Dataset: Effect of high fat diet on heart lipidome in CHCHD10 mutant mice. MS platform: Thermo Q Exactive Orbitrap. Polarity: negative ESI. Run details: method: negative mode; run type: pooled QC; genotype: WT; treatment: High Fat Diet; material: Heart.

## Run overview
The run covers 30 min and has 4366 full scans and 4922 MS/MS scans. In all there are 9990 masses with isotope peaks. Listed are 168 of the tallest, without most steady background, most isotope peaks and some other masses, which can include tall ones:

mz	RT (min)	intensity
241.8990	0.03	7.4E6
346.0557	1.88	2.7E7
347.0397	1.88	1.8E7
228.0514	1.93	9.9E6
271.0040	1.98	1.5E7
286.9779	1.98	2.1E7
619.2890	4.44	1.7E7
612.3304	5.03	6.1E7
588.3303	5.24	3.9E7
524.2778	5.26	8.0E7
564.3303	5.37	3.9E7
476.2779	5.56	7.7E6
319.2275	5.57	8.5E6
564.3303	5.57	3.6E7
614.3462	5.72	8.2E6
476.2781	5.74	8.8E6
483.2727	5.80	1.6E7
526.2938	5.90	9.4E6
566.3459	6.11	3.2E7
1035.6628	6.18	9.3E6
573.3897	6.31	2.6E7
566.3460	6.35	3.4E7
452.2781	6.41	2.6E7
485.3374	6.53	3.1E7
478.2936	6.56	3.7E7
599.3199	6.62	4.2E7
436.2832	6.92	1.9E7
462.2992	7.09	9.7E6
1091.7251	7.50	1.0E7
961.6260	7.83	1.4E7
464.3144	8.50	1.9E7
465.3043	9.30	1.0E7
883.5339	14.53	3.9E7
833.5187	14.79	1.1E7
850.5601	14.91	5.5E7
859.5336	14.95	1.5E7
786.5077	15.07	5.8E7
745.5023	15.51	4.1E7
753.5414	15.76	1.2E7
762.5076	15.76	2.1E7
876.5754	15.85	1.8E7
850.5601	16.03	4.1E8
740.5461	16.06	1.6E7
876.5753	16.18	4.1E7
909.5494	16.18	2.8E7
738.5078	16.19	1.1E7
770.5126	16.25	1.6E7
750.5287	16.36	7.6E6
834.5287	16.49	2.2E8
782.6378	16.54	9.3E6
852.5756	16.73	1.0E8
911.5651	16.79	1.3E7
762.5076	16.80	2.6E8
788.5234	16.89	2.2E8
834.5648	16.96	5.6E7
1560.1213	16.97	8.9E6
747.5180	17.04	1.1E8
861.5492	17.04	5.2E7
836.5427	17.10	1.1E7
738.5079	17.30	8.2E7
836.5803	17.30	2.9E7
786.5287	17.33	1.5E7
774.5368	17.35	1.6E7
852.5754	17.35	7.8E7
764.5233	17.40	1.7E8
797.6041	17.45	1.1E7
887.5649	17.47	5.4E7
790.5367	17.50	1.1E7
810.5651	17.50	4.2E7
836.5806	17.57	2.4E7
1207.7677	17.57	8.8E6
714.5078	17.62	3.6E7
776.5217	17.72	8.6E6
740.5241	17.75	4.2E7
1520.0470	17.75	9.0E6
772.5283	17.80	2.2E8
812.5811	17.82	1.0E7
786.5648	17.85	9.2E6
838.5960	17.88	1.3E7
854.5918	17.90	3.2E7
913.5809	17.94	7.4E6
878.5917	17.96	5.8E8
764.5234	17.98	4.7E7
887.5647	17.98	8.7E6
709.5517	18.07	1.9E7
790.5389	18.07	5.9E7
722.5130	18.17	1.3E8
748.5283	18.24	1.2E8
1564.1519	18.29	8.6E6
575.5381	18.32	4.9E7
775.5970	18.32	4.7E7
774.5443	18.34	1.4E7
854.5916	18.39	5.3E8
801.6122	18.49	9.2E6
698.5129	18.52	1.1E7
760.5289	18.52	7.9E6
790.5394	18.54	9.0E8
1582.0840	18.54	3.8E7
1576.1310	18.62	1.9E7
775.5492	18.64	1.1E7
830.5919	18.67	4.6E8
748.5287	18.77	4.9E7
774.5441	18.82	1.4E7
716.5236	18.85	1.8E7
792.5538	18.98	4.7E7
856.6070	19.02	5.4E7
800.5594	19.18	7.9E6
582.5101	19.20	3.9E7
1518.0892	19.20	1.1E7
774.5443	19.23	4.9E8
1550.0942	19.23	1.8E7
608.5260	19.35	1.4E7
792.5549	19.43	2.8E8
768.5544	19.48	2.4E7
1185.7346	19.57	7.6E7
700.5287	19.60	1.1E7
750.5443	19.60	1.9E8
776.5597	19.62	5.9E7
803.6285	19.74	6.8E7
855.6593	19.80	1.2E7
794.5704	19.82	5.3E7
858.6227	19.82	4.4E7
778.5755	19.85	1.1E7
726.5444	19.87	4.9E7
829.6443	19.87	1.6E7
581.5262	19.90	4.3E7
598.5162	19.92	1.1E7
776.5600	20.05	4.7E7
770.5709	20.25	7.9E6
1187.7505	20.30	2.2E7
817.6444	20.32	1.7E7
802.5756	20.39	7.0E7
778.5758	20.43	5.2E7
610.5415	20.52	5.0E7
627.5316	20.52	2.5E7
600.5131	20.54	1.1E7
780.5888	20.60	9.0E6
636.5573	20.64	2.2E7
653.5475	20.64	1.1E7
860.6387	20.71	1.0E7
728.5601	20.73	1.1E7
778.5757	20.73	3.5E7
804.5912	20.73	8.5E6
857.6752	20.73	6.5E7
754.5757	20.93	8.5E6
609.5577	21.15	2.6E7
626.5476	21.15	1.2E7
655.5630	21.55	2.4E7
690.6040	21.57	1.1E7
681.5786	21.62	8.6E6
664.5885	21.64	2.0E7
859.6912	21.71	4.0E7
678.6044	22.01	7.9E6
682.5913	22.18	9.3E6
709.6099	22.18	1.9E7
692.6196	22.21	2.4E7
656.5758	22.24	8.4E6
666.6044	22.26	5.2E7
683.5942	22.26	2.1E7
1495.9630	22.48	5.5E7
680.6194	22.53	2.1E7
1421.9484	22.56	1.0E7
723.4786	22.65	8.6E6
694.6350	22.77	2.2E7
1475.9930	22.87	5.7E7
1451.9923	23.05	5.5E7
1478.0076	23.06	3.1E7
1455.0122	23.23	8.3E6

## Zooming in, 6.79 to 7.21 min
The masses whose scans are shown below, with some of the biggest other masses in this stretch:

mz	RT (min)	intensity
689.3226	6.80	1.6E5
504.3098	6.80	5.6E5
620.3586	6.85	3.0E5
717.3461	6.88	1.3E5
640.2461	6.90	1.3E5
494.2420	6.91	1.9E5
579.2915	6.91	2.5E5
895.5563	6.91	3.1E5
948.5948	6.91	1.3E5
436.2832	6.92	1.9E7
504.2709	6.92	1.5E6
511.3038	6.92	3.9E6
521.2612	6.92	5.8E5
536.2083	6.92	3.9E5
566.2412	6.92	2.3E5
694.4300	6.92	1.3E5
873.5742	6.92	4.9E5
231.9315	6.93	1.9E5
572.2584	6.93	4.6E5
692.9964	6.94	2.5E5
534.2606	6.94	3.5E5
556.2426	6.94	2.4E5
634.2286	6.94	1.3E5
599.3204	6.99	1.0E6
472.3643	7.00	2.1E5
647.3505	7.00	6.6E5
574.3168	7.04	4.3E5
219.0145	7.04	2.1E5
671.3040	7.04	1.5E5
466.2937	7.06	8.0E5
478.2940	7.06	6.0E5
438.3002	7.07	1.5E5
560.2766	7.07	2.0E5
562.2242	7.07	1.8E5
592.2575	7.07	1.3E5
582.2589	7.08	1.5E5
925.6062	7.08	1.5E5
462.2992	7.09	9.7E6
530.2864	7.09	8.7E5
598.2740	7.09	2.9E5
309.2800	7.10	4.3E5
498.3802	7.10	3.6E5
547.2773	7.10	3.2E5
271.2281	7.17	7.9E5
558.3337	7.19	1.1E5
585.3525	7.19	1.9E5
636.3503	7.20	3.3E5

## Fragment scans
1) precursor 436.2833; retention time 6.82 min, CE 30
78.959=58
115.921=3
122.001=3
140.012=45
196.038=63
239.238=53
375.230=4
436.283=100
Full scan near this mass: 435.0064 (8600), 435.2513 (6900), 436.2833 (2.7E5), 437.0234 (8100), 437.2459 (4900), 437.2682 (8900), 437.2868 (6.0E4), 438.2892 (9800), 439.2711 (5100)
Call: The ion is C21H43NO6P-. Confidence 1.00. Class: Glycerophospholipids.
Fragment ions:
- 78.959 O3P-
- 122.001 C2H5NO3P-
- 140.012 C2H7NO4P-
- 196.038 C5H11NO5P-
- 239.238 C16H31O-
- 375.230 C19H36O5P- loss of C2H7NO
- 436.283 C21H43NO6P- (precursor)

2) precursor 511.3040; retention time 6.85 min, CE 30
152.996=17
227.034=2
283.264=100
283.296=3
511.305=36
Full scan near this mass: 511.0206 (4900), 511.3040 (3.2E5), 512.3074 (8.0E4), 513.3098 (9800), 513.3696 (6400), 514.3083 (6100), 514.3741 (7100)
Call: Tentatively the lipid LPG 18:0 (C24H49O9P, [M-H]-). Confidence 0.59.
Fragment ions:
- 152.996 C3H6O5P-
- 283.264 C18H35O2-
- 511.305 C24H48O9P- (precursor)

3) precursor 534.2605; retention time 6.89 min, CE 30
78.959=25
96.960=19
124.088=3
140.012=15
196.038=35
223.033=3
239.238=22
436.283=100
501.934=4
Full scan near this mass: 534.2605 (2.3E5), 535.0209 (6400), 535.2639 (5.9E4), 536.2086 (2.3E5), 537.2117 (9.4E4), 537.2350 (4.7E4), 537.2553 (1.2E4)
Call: Neutral losses: H3PO4 to 436.283. Tentative formulas, best first: C21H46NO10P2- 0.88. Assuming C21H46NO10P2-: fragments: 436.283 C21H43NO6P-, 239.238 C16H31O-, 196.038 C5H11NO5P-, 140.012 C2H7NO4P-, 78.959 O3P-. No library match.

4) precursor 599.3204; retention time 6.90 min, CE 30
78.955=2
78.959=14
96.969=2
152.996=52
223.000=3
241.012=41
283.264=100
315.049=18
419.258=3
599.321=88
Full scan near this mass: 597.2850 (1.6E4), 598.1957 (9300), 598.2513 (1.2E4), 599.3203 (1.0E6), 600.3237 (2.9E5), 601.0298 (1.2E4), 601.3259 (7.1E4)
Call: Lipid: LPI 18:0 (C27H53O12P, [M-H]-).
Fragment ions:
- 78.959 O3P-
- 152.996 C3H6O5P-
- 241.012 C6H10O8P-
- 283.264 C18H35O2-
- 315.049 C9H16O10P-
- 599.321 C27H52O12P- (precursor)

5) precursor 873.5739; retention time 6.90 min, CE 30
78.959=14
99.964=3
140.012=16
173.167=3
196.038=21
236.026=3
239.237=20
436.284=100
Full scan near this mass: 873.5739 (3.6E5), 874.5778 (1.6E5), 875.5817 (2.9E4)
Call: Appears at about the same time as scan 1, and together they fit one molecule, C21H44NO6P, as [M-H]- there and [2M-H]- here. So this ion is probably C42H87N2O12P2-.
Fragment ions:
- 78.959 O3P-
- 140.012 C2H7NO4P-
- 196.038 C5H11NO5P-
- 436.284 C21H43NO6P-

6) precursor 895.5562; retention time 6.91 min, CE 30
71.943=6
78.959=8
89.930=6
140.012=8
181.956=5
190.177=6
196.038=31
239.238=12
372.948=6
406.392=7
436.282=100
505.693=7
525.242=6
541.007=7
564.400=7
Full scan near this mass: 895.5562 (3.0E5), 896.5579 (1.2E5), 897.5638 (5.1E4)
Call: Comes out with scan 1, and the two masses fit one molecule, C21H44NO6P, as [M-H]- there and [2M+Na-2H]- here. That would make the ion C42H86N2NaO12P2-.
Fragment ions:
- 78.959 O3P-
- 239.238 C16H31O-
- 564.400 C27H60NNaO7P-

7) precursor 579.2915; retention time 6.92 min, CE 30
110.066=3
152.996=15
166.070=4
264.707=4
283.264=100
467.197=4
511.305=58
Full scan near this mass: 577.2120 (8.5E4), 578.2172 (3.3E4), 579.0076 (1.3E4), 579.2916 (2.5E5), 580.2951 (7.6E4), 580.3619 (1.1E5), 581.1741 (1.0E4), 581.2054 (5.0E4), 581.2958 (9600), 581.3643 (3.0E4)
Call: Elutes with scan 2, and together they fit one molecule, C24H49O9P, as [M-H]- there and [M-H+HCOONa]- here. Tentatively the lipid LPG 18:0 (C24H49O9P, [M-H+HCOONa]-). This ion alone may not settle the call. Confidence 0.55.
Fragment ions:
- 283.264 C18H35O2-
- 511.305 C24H48O9P- loss of CHNaO2

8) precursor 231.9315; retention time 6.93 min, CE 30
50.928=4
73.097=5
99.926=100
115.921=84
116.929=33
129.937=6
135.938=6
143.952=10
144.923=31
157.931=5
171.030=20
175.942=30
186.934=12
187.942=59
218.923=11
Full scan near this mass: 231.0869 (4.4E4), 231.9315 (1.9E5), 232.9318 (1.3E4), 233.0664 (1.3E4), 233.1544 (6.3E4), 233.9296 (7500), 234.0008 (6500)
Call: Reads as inorganic or metal-containing ion. Confidence 0.80.

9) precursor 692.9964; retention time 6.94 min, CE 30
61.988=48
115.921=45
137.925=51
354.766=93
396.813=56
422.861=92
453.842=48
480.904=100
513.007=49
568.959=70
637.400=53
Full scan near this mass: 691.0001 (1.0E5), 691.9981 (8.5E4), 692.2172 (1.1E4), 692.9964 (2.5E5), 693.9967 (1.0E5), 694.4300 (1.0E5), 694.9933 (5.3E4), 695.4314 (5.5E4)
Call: Reads as inorganic or metal-containing ion. Confidence 0.65.

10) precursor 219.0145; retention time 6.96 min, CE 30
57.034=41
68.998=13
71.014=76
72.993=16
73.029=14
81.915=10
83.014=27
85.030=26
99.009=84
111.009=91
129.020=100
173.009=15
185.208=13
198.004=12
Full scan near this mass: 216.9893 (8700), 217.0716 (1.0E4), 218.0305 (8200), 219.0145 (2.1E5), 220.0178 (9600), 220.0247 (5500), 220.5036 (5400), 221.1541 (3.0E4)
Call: The ion is C7H7O8-. Confidence 0.99.
Fragment ions:
- 57.034 C3H5O-
- 68.998 C3HO2-
- 71.014 C3H3O2-
- 72.993 C2HO3-
- 73.029 C3H5O2-
- 83.014 C4H3O2-
- 85.030 C4H5O2-
- 99.009 C4H3O3-
- 111.009 C5H3O3-
- 129.020 C5H5O4- loss of C2H2O4
- 173.009 C6H5O6- loss of CH2O2

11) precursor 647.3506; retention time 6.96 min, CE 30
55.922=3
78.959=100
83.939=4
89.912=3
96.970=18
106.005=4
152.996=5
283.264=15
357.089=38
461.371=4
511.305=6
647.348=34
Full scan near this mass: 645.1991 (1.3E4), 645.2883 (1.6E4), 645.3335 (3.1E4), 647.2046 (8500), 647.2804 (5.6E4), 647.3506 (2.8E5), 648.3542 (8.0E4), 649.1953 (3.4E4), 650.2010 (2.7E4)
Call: Tentative formulas, best first: C39H52O6P- 0.82. The first would be C39H53O6P as [M-H]-. Assuming C39H52O6P-: assigned product ions: 357.089 C19H18O5P-, 283.264 C18H35O2-, 152.996 C3H6O5P-, 96.970 H2O4P-, 78.959 O3P-. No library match.

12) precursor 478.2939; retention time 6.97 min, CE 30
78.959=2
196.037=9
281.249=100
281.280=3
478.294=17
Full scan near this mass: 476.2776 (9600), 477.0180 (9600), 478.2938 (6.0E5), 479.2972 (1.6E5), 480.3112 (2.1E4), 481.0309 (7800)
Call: LPE 18:1, C23H46NO7P, [M-H]-; lysophosphatidylethanolamine by its class-specific fragments.
Fragment ions:
- 196.037 C5H11NO5P-
- 281.249 C18H33O2-
- 478.294 C23H45NO7P- (precursor)

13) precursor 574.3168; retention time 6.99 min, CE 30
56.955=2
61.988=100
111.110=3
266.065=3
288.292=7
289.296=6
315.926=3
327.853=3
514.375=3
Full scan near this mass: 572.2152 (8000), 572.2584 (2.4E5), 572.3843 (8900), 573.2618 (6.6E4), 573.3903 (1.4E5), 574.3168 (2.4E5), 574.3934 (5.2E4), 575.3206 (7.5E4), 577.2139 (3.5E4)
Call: Tentative formulas, best first: C27H48N3O8S- 0.12. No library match.

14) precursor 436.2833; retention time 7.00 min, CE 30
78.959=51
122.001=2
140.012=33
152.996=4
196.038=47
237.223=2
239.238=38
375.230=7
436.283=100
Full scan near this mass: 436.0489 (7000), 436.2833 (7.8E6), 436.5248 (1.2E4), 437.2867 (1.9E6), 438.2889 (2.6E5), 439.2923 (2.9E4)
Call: The ion is C21H43NO6P-. Confidence 1.00. Class: Glycerophospholipids.
Fragment ions:
- 78.959 O3P-
- 140.012 C2H7NO4P-
- 152.996 C3H6O5P-
- 196.038 C5H11NO5P-
- 239.238 C16H31O-
- 375.230 C19H36O5P- loss of C2H7NO
- 436.283 C21H43NO6P- (precursor)

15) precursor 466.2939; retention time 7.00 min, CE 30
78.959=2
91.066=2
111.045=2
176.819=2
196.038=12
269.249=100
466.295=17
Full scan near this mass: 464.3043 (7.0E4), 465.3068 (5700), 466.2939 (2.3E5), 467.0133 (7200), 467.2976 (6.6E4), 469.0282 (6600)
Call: Level 3: LPE 17:0 | C22H46NO7P | [M-H]-.
Fragment ions:
- 196.038 C5H11NO5P-
- 269.249 C17H33O2-
- 466.295 C22H45NO7P- (precursor)

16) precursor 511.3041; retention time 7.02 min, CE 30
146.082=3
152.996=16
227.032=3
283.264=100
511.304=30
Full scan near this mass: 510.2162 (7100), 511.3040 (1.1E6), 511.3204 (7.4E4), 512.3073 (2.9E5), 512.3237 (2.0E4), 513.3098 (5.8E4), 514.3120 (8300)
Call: [M-H]- of LPG 18:0, C24H49O9P (rule-based lipid annotation).
Fragment ions:
- 152.996 C3H6O5P-
- 283.264 C18H35O2-
- 511.304 C24H48O9P- (precursor)

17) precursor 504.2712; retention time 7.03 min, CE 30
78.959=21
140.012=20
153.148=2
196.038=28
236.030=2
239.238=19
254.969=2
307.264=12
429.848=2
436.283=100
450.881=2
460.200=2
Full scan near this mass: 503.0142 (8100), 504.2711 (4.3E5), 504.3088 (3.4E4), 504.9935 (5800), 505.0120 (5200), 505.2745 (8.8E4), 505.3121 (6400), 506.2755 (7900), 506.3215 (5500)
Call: This mass peaks at the same time as that of scan 1, and together they fit one molecule, C21H44NO6P, as [M-H]- there and [M-H+HCOONa]- here. Likely the lipid LPE O-16:1 (C21H44NO6P, [M-H+HCOONa]-). This ion alone may not settle the call. Confidence 0.87.
Fragment ions:
- 78.959 O3P-
- 239.238 C16H31O-
- 307.264 C20H35O2-
- 436.283 C21H43NO6P- loss of CHNaO2

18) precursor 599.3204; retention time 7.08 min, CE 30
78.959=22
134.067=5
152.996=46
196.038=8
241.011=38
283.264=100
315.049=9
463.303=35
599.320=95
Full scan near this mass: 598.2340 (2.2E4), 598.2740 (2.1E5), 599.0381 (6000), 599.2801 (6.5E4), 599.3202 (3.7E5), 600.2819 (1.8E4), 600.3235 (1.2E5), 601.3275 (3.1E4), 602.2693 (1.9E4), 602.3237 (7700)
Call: LPI 18:0, C27H53O12P, [M-H]-; lysophosphatidylinositol by its class-specific fragments.
Fragment ions:
- 78.959 O3P-
- 152.996 C3H6O5P-
- 241.011 C6H10O8P-
- 283.264 C18H35O2-
- 315.049 C9H16O10P-
- 599.320 C27H52O12P- (precursor)

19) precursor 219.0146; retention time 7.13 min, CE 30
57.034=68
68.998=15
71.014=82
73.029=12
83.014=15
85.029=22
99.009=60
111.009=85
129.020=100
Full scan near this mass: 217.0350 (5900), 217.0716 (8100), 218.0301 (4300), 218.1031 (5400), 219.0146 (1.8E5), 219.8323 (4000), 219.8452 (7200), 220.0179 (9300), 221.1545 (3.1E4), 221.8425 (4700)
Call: The ion is C7H7O8-. Confidence 0.99.
Fragment ions:
- 57.034 C3H5O-
- 68.998 C3HO2-
- 71.014 C3H3O2-
- 73.029 C3H5O2-
- 83.014 C4H3O2-
- 85.029 C4H5O2-
- 99.009 C4H3O3-
- 111.009 C5H3O3-
- 129.020 C5H5O4- loss of C2H2O4

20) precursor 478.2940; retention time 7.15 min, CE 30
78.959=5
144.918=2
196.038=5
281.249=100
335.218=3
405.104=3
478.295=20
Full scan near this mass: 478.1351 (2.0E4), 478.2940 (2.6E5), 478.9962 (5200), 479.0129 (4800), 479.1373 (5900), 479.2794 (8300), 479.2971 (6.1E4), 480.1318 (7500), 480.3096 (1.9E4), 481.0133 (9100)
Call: Lipid: LPE 18:1 (C23H46NO7P, [M-H]-).
Fragment ions:
- 78.959 O3P-
- 196.038 C5H11NO5P-
- 281.249 C18H33O2-
- 478.295 C23H45NO7P- (precursor)

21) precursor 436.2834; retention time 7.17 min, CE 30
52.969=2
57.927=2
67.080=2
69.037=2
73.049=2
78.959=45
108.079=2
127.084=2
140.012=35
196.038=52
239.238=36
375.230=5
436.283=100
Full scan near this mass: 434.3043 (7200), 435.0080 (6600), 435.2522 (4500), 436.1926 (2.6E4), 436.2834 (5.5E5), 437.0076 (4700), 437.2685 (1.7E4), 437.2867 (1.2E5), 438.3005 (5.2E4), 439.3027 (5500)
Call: Appears at about the same time as scan 17, and the two masses fit one molecule, C21H44NO6P, as [M-H+HCOONa]- there and [M-H]- here. The ion is then C21H43NO6P-.
Fragment ions:
- 78.959 O3P-
- 140.012 C2H7NO4P-
- 196.038 C5H11NO5P-
- 239.238 C16H31O-
- 375.230 C19H36O5P- loss of C2H7NO
- 436.283 C21H43NO6P- (precursor)

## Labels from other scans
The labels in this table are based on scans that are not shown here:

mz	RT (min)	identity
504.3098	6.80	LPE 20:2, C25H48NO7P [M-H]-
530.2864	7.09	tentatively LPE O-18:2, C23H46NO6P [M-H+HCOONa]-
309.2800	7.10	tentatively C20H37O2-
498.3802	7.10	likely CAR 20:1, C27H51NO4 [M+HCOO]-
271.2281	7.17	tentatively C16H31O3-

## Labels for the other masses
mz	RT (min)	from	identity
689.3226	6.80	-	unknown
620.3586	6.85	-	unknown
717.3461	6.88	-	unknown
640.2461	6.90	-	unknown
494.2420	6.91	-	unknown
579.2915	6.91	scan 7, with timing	probably [M-H+HCOONa]- of the molecule that gives 511.3038 (LPG 18:0)
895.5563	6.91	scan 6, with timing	probably [2M+Na-2H]- of the molecule that gives 504.2709 (likely LPE O-16:1)
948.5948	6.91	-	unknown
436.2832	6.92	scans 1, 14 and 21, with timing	probably [M-H]- of the molecule that gives 504.2709 (likely LPE O-16:1)
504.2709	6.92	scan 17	likely LPE O-16:1, C21H44NO6P [M-H+HCOONa]-
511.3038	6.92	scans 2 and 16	LPG 18:0, C24H49O9P [M-H]-
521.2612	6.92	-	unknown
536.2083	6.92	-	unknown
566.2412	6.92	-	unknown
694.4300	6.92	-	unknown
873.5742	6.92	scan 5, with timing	probably [2M-H]- of the molecule that gives 504.2709 (likely LPE O-16:1)
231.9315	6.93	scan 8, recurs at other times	probably an inorganic or metal-containing ion (perhaps background, or a peak's tail)
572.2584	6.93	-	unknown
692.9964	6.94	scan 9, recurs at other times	probably an inorganic or metal-containing ion (perhaps background, or a peak's tail)
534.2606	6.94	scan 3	unknown
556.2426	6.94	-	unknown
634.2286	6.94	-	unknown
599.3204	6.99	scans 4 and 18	LPI 18:0, C27H53O12P [M-H]-
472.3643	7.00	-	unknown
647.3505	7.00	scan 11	unknown
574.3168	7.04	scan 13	unknown
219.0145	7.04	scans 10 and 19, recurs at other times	C7H7O8- (perhaps background, or a peak's tail)
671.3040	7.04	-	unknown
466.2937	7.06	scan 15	LPE 17:0, C22H46NO7P [M-H]-
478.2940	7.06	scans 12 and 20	LPE 18:1, C23H46NO7P [M-H]-
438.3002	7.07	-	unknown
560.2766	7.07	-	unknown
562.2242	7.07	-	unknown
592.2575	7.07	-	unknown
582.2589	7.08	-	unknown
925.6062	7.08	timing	probably [2M-H]- of the molecule that gives 530.2864 (tentatively LPE O-18:2)
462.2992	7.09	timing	probably [M-H]- of the molecule that gives 530.2864 (tentatively LPE O-18:2)
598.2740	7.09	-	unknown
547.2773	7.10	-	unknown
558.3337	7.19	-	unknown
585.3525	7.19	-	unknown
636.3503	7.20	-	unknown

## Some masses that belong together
- At 6.92 min, 2 masses probably come from one molecule, LPG 18:0 (C24H49O9P): 511.3038 [M-H]- and 579.2915 [M-H+HCOONa]-.
- At 6.92 min, 4 masses probably come from one molecule, likely LPE O-16:1 (C21H44NO6P): 504.2709 [M-H+HCOONa]-, 436.2832 [M-H]-, 873.5742 [2M-H]- and 895.5563 [2M+Na-2H]-.
- At 7.09 min, 3 masses probably come from one molecule, tentatively LPE O-18:2 (C23H46NO6P): 530.2864 [M-H+HCOONa]-, 462.2992 [M-H]- and 925.6062 [2M-H]-.